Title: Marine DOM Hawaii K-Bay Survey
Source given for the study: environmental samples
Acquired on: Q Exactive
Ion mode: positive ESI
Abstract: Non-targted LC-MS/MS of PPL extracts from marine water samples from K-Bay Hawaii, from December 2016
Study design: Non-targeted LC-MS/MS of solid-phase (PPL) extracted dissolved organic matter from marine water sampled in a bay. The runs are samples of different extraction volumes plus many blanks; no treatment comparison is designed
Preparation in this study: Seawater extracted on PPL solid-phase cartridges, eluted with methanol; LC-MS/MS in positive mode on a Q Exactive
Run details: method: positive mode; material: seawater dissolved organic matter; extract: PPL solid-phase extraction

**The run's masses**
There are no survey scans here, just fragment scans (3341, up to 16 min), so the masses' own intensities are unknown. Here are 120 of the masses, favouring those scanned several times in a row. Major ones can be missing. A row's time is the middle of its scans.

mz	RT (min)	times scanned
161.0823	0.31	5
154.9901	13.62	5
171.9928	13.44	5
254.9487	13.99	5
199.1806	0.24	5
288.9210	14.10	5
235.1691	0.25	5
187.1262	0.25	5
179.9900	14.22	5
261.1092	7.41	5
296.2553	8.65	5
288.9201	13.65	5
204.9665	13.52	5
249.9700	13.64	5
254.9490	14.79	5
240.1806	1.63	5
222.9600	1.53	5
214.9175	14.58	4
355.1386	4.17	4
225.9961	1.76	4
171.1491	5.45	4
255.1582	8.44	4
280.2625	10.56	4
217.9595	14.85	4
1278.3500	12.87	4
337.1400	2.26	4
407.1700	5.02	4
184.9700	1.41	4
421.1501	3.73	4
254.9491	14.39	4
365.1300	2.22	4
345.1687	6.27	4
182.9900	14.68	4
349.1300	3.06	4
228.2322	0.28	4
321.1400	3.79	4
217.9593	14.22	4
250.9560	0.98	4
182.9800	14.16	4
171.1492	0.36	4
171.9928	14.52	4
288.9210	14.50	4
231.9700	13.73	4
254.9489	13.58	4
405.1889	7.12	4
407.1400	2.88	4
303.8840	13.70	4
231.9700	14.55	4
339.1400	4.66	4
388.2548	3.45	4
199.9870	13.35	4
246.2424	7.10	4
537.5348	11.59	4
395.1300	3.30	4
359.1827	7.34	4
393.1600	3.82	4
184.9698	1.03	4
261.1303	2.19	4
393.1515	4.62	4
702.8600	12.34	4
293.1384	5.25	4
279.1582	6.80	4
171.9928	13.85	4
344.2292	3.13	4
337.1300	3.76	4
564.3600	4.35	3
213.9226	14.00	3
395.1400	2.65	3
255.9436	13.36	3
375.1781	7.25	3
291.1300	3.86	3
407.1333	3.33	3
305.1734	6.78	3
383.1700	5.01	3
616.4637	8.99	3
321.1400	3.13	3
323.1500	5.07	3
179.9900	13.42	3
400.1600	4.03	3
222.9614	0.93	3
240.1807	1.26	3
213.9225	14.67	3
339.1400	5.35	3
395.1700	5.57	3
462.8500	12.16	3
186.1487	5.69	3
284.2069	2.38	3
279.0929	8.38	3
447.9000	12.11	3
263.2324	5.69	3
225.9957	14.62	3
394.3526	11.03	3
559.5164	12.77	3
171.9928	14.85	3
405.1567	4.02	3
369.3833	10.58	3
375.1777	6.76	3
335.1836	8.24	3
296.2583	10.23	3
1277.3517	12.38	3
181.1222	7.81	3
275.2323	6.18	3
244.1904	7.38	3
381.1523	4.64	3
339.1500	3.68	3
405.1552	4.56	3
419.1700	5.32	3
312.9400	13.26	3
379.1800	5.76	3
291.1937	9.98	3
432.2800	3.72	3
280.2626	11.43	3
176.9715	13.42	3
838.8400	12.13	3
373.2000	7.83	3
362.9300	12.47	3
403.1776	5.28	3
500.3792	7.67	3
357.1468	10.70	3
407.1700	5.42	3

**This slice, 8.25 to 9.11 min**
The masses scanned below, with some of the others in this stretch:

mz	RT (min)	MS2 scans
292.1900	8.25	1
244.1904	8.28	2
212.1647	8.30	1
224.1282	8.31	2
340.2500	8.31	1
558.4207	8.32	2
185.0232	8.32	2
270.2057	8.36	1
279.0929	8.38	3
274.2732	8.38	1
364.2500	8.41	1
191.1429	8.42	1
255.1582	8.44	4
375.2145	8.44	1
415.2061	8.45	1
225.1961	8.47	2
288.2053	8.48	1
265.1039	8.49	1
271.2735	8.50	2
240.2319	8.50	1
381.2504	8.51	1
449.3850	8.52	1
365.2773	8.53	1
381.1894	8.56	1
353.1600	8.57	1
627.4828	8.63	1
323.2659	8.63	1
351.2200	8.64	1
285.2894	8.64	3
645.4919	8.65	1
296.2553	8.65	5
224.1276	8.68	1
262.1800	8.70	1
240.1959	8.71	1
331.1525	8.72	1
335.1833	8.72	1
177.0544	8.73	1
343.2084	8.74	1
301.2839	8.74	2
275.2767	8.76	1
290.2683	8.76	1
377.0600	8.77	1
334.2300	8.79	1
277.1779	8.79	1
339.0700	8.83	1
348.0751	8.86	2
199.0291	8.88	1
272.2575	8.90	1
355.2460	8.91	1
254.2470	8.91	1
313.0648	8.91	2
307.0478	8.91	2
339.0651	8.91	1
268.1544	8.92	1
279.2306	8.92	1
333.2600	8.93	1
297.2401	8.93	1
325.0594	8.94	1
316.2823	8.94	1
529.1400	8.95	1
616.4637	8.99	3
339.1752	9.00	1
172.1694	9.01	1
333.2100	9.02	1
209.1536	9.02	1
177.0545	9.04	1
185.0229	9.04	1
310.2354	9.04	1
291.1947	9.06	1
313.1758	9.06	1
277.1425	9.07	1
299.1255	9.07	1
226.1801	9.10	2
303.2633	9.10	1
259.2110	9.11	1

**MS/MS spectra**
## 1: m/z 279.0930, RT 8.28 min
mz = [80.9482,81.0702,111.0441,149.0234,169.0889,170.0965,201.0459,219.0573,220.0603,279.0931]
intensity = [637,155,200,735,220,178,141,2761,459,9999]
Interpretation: Composition C18H16OP+; not identified further.

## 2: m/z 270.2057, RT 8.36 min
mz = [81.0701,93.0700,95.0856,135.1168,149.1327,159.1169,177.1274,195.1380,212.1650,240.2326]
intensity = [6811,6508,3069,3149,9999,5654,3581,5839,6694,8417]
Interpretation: Composition C15H28NO3+; not identified further. (p = 0.99).
Annotated peaks:
- 212.1650: C12H22NO2+ loss of C3H6O
- 195.1380: C12H19O2+ loss of C3H9NO
- 177.1274: C12H17O+
- 159.1169: C12H15+
- 149.1327: C11H17+
- 135.1168: C10H15+
- 95.0856: C7H11+
- 93.0700: C7H9+
- 81.0701: C6H9+

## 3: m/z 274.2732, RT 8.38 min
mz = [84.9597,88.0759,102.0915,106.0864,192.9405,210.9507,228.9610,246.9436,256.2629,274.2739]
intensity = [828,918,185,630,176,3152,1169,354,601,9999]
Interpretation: Composition C16H36NO2+; not identified further.

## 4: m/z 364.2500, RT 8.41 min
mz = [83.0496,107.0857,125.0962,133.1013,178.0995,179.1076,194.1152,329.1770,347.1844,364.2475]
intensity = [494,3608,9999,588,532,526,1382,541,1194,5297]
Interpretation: Small ions: 133.1013 C10H13+, 107.0857 C8H11+. Ranked ion formulas (unconfirmed): C18H38NO4S+ 0.13; C21H34NO4+ 0.10.

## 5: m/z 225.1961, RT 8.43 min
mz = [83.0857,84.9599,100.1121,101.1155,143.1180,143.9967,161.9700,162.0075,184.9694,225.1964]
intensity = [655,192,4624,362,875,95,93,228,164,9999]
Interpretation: Dicyclohexylurea, O=C(NC1CCCCC1)NC1CCCCC1; C13H24N2O, [M+H]+. No standard was run. (p = 0.96).
Possible structures for C13H24N2O [M+H]+ (probability):
- Dicyclohexylurea, O=C(NC1CCCCC1)NC1CCCCC1, p=0.96
- not listed, p=0.04
Annotated peaks:
- 225.1964: precursor
- 143.1180: C7H15N2O+ (*NC(=O)NC1CCCCC1)
- 100.1121: C6H14N+ (*NC1CCCCC1)
- 83.0857: C6H11+ (*C1CCCCC1)

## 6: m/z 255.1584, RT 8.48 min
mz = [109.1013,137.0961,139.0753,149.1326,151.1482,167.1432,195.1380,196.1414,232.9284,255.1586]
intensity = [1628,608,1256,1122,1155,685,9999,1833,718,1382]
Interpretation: Composition C14H23O4+; not identified further. (p = 0.99).
Annotated peaks:
- 255.1586: precursor
- 195.1380: C12H19O2+ loss of C2H4O2
- 167.1432: C11H19O+ loss of C3H4O3
- 151.1482: C11H19+
- 149.1326: C11H17+
- 139.0753: C8H11O2+
- 137.0961: C9H13O+
- 109.1013: C8H13+

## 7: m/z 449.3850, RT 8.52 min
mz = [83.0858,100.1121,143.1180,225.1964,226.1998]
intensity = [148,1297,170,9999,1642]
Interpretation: Comes out with scan 5, and the two masses fit one molecule, C13H24N2O, as [M+H]+ there and [2M+H]+ here. The ion is then C26H49N4O2+.
Annotated peaks:
- 225.1964: C13H25N2O+
- 100.1121: C6H14N+

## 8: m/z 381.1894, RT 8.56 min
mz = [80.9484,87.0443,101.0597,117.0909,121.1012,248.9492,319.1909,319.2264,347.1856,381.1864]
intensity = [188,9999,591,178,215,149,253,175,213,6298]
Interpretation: Small ions: 87.0443 C4H7O2+. Ranked ion formulas (unconfirmed): C20H29O7+ 0.48.

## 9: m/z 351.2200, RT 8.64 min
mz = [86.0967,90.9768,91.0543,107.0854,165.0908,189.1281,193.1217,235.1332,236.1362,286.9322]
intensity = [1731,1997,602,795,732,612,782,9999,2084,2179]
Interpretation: Small ions: 107.0854 C8H11+, 91.0543 C7H7+, 86.0967 C5H12N+. Often a marker: 86.0967 (leucine or isoleucine immonium); isomers are possible.

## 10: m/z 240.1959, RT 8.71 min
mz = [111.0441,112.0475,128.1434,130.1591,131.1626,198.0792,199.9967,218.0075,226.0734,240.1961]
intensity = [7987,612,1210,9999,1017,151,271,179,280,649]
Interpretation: C14H26NO2+; most likely C14H25NO2 as [M+H]+. No structure assigned. (p = 0.92).
Possible structures for C14H25NO2 [M+H]+ (probability):
- [5-[(octylamino)methyl]furan-2-yl]methanol, CCCCCCCCNCc1ccc(CO)o1, p=0.45
- [5-[(dibutylamino)methyl]furan-2-yl]methanol, CCCCN(CCCC)Cc1ccc(CO)o1, p=0.24
- [5-[[bis(2-methylpropyl)amino]methyl]furan-2-yl]methanol, CC(C)CN(Cc1ccc(CO)o1)CC(C)C, p=0.04
- not listed, p=0.27
Annotated peaks:
- 240.1961: precursor
- 130.1591: C8H20N+
- 128.1434: C8H18N+
- 111.0441: C6H7O2+

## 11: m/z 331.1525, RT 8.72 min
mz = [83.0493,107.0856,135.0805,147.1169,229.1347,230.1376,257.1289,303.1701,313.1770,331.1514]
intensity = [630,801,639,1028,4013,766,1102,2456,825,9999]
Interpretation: Small ions: 147.1169 C11H15+, 107.0856 C8H11+.

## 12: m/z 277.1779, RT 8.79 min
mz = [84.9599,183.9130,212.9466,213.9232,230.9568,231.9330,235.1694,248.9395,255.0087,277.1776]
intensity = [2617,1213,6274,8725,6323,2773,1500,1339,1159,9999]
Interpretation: Unassigned.

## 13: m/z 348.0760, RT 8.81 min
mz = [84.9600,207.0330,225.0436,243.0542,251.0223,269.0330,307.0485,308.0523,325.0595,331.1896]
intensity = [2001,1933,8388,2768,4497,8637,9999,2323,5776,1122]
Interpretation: Likely metal adduct ion. (p = 0.64)

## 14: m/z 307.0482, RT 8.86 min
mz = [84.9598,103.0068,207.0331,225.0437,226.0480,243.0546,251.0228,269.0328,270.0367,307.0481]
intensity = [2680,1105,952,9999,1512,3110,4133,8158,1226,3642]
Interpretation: Likely metal adduct ion. (p = 0.87)

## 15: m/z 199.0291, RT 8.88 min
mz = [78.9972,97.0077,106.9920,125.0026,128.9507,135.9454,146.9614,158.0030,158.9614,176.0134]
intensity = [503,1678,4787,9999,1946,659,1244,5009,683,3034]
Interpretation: Reads as iron adduct ion (FeC7H13NO2+). This scan alone may not settle the call. (p = 0.95)

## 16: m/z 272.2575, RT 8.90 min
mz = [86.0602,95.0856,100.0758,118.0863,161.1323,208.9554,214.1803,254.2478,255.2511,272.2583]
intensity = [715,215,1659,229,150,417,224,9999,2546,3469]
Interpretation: C16H34NO2+; most likely C16H33NO2 as [M+H]+. No structure assigned. (p = 0.81).
Possible structures for C16H33NO2 [M+H]+ (probability):
- CCCCCCCCCCCCN1CCOC(O)C1 (in silico), p=0.11
- not listed, p=0.89
Annotated peaks:
- 272.2583: precursor
- 254.2478: C16H32NO+ loss of H2O
- 100.0758: C5H10NO+
- 86.0602: C4H8NO+

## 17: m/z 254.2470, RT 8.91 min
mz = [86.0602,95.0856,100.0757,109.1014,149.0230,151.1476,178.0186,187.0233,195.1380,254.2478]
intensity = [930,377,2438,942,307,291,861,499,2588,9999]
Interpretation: Composition C16H32NO+; not identified further. May be an in-source fragment. (p = 0.94).
Annotated peaks:
- 254.2478: precursor
- 151.1476: C11H19+
- 109.1014: C8H13+
- 100.0757: C5H10NO+
- 95.0856: C7H11+
- 86.0602: C4H8NO+

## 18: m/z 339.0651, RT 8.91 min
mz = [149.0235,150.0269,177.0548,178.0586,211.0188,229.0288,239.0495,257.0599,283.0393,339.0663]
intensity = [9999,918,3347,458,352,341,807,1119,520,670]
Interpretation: Reads as calcium adduct ion (CaC16H15N2O4+). (p = 0.51)

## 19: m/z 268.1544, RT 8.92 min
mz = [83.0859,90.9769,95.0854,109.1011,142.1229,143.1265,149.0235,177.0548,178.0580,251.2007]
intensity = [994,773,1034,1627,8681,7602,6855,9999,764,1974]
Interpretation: Best ion formula, uncertain: C14H22NO4+. Some main peaks are unassigned, so the spectrum may be mixed.

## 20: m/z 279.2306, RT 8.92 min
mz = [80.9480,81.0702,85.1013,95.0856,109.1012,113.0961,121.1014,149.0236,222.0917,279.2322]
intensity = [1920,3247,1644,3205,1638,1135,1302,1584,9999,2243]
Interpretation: Best ion formula, uncertain: C18H31O2+.

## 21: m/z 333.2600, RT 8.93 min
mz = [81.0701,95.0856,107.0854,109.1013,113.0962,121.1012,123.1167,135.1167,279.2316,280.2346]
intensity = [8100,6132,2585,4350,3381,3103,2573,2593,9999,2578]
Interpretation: Small ions: 135.1167 C10H15+, 123.1167 C9H15+, 121.1012 C9H13+, 109.1013 C8H13+, 107.0854 C8H11+, 95.0856 C7H11+, 81.0701 C6H9+.

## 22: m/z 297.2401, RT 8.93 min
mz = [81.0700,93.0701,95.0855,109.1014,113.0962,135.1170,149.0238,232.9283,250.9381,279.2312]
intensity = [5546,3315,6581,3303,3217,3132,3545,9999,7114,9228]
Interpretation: Composition C18H33O3+; not identified further. (p = 0.97).
Annotated peaks:
- 279.2312: C18H31O2+ loss of H2O
- 135.1170: C10H15+
- 113.0962: C7H13O+
- 109.1014: C8H13+
- 95.0855: C7H11+
- 93.0701: C7H9+
- 81.0700: C6H9+

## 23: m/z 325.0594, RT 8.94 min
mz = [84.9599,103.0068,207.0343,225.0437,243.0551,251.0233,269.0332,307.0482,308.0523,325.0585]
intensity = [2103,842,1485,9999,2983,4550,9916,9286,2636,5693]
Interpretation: Likely metal adduct ion. (p = 0.54)

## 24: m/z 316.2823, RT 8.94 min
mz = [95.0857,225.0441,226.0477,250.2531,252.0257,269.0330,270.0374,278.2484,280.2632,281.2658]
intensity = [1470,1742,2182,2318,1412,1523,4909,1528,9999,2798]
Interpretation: Composition C18H38NO3+; not identified further. This scan alone may not settle the call.

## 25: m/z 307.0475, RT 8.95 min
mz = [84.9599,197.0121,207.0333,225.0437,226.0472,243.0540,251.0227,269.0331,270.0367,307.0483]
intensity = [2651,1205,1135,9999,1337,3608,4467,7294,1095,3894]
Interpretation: Likely metal adduct ion. (p = 0.87)

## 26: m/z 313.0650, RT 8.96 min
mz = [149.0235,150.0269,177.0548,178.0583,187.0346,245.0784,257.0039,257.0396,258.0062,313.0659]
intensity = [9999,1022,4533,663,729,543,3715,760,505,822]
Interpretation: Neutral losses: C4H8 to 257.0039. Ranked ion formulas (unconfirmed): C12H13N2O8+ 0.12.

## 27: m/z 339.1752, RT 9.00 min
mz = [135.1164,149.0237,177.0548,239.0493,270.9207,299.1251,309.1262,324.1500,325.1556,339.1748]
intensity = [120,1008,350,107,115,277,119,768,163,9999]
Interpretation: Small ions: 135.1164 C10H15+.

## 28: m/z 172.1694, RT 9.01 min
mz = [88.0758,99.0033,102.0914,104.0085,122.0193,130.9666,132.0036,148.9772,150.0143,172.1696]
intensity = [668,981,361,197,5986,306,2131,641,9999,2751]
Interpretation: Composition C10H22NO+; not identified further. Some main peaks are unassigned, so the spectrum may be mixed.

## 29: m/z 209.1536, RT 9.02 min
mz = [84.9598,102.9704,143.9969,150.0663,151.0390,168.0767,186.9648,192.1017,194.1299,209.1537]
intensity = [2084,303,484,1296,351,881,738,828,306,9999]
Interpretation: Composition C13H21O2+; not identified further. This scan alone may not settle the call.

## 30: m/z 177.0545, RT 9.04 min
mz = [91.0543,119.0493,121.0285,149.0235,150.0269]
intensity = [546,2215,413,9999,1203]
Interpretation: Composition C10H9O3+; not identified further. May be an in-source fragment. (p = 0.96).
Annotated peaks:
- 149.0235: C8H5O3+ loss of C2H4
- 121.0285: C7H5O2+ loss of C3H4O
- 119.0493: C8H7O+ loss of C2H2O2
- 91.0543: C7H7+ loss of C3H2O3

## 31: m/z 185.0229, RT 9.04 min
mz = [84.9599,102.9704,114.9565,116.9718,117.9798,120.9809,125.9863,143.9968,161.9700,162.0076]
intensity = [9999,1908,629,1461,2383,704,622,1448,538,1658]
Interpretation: Likely inorganic or metal-containing ion. (p = 0.80)

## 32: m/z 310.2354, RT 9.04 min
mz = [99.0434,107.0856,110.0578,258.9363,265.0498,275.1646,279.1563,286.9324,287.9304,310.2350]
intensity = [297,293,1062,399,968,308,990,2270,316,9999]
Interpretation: Best ion formula, uncertain: C16H33NNaO3+. This scan alone may not settle the call.

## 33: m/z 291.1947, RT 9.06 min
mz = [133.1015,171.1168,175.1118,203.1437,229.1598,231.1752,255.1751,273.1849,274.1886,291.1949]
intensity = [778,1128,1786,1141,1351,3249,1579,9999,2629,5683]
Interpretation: C18H27O3+; most likely C18H26O3 as [M+H]+. No structure assigned. (p = 0.92).
Annotated peaks:
- 291.1949: precursor
- 273.1849: C18H25O2+ loss of H2O
- 255.1751: C18H23O+ loss of 2 H2O
- 231.1752: C16H23O+ loss of C2H4O2
- 229.1598: C16H21O+ loss of C2H6O2
- 203.1437: C14H19O+ loss of C4H8O2
- 175.1118: C12H15O+
- 171.1168: C13H15+
- 133.1015: C10H13+

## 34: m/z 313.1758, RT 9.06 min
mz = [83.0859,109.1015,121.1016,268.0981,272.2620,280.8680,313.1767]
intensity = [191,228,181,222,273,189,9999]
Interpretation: Appears at about the same time as scan 33, and the two masses fit one molecule, C18H26O3, as [M+H]+ there and [M+Na]+ here. So this ion is probably C18H26NaO3+.

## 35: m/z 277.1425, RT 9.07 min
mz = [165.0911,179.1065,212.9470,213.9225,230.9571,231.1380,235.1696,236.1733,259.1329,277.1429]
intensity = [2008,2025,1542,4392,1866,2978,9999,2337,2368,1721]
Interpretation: Best ion formula, uncertain: C16H21O4+. Some main peaks are unassigned, so the spectrum may be mixed.

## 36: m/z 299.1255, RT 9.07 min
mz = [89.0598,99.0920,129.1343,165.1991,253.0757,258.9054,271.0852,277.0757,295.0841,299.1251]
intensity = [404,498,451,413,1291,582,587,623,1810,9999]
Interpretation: Best ion formula, uncertain: C16H20NaO4+. This ion alone may not settle the call.

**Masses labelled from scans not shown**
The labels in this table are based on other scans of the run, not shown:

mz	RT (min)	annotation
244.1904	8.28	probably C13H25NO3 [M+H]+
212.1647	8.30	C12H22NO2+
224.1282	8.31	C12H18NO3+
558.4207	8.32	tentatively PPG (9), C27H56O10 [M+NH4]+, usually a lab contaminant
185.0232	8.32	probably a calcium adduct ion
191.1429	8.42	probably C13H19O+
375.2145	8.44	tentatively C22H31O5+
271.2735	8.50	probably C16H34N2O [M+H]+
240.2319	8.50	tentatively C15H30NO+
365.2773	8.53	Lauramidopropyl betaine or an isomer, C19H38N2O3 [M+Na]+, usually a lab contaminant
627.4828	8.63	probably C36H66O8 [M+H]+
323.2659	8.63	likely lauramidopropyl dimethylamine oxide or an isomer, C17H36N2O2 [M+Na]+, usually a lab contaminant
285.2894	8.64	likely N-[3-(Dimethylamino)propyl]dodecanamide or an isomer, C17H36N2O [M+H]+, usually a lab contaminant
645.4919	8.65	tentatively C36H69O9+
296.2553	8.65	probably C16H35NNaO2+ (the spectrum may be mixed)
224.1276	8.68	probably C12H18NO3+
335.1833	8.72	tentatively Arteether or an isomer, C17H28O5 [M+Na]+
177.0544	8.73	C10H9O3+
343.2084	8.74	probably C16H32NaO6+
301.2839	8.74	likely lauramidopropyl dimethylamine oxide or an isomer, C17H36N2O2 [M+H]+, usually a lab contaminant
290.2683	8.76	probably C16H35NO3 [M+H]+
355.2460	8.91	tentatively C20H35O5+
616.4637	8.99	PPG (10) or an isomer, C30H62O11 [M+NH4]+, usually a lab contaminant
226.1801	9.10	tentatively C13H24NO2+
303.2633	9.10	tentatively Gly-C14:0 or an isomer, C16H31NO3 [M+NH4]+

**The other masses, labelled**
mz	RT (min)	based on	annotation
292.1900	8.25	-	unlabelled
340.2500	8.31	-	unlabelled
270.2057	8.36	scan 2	C15H28NO3+
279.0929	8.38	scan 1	probably C18H16OP+
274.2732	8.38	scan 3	probably C16H36NO2+
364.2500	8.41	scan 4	unlabelled
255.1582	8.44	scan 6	C14H23O4+
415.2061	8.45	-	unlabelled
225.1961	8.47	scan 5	Dicyclohexylurea, C13H24N2O [M+H]+, usually a lab contaminant
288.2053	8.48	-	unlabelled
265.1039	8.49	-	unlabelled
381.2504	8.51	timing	probably [M+K]+ of the molecule that gives 365.2773 (Lauramidopropyl betaine or an isomer), usually a lab contaminant
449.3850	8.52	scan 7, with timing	probably [2M+H]+ of the molecule that gives 225.1961 (Dicyclohexylurea), usually a lab contaminant
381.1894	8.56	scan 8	unlabelled
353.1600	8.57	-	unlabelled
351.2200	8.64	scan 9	unlabelled
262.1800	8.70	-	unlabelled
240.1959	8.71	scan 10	probably C14H25NO2 [M+H]+
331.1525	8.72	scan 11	unlabelled
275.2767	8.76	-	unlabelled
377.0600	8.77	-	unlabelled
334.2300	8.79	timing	probably [M+2Na-H]+ of the molecule that gives 290.2683 (C16H35NO3)
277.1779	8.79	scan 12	unlabelled
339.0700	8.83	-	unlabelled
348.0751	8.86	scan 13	probably a metal adduct ion
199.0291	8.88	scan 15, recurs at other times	probably an iron adduct ion (perhaps background, or a peak's tail)
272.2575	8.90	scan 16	probably C16H33NO2 [M+H]+
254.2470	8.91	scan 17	C16H32NO+
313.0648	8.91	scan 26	unlabelled
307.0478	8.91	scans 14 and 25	probably a metal adduct ion
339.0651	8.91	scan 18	probably a calcium adduct ion
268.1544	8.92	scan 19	tentatively C14H22NO4+ (the spectrum may be mixed)
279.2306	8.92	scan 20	tentatively C18H31O2+
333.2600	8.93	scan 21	unlabelled
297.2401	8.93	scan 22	C18H33O3+
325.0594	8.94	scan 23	probably a metal adduct ion
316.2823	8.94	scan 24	probably C18H38NO3+
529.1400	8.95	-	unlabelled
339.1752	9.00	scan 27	unlabelled
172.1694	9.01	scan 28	probably C10H22NO+ (the spectrum may be mixed)
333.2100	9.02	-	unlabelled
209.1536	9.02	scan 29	probably C13H21O2+
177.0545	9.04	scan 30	C10H9O3+
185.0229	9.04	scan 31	probably an inorganic or metal-containing ion
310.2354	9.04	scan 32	tentatively C16H33NNaO3+
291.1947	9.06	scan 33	probably C18H26O3 [M+H]+
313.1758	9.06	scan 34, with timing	probably [M+Na]+ of the molecule that gives 291.1947 (C18H26O3)
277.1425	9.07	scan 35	tentatively C16H21O4+ (the spectrum may be mixed)
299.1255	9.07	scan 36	tentatively C16H20NaO4+
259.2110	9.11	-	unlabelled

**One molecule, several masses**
- At 8.47 min, 2 masses probably come from one molecule, Dicyclohexylurea (C13H24N2O), usually a lab contaminant: 225.1961 [M+H]+ and 449.3850 [2M+H]+.
- At 8.53 min, 2 masses probably come from one molecule, Lauramidopropyl betaine or an isomer (C19H38N2O3), usually a lab contaminant: 365.2773 [M+Na]+ and 381.2504 [M+K]+.
- At 8.76 min, 2 masses probably come from one molecule, C16H35NO3: 290.2683 [M+H]+ and 334.2300 [M+2Na-H]+.
- At 9.06 min, 2 masses probably come from one molecule, C18H26O3: 291.1947 [M+H]+ and 313.1758 [M+Na]+.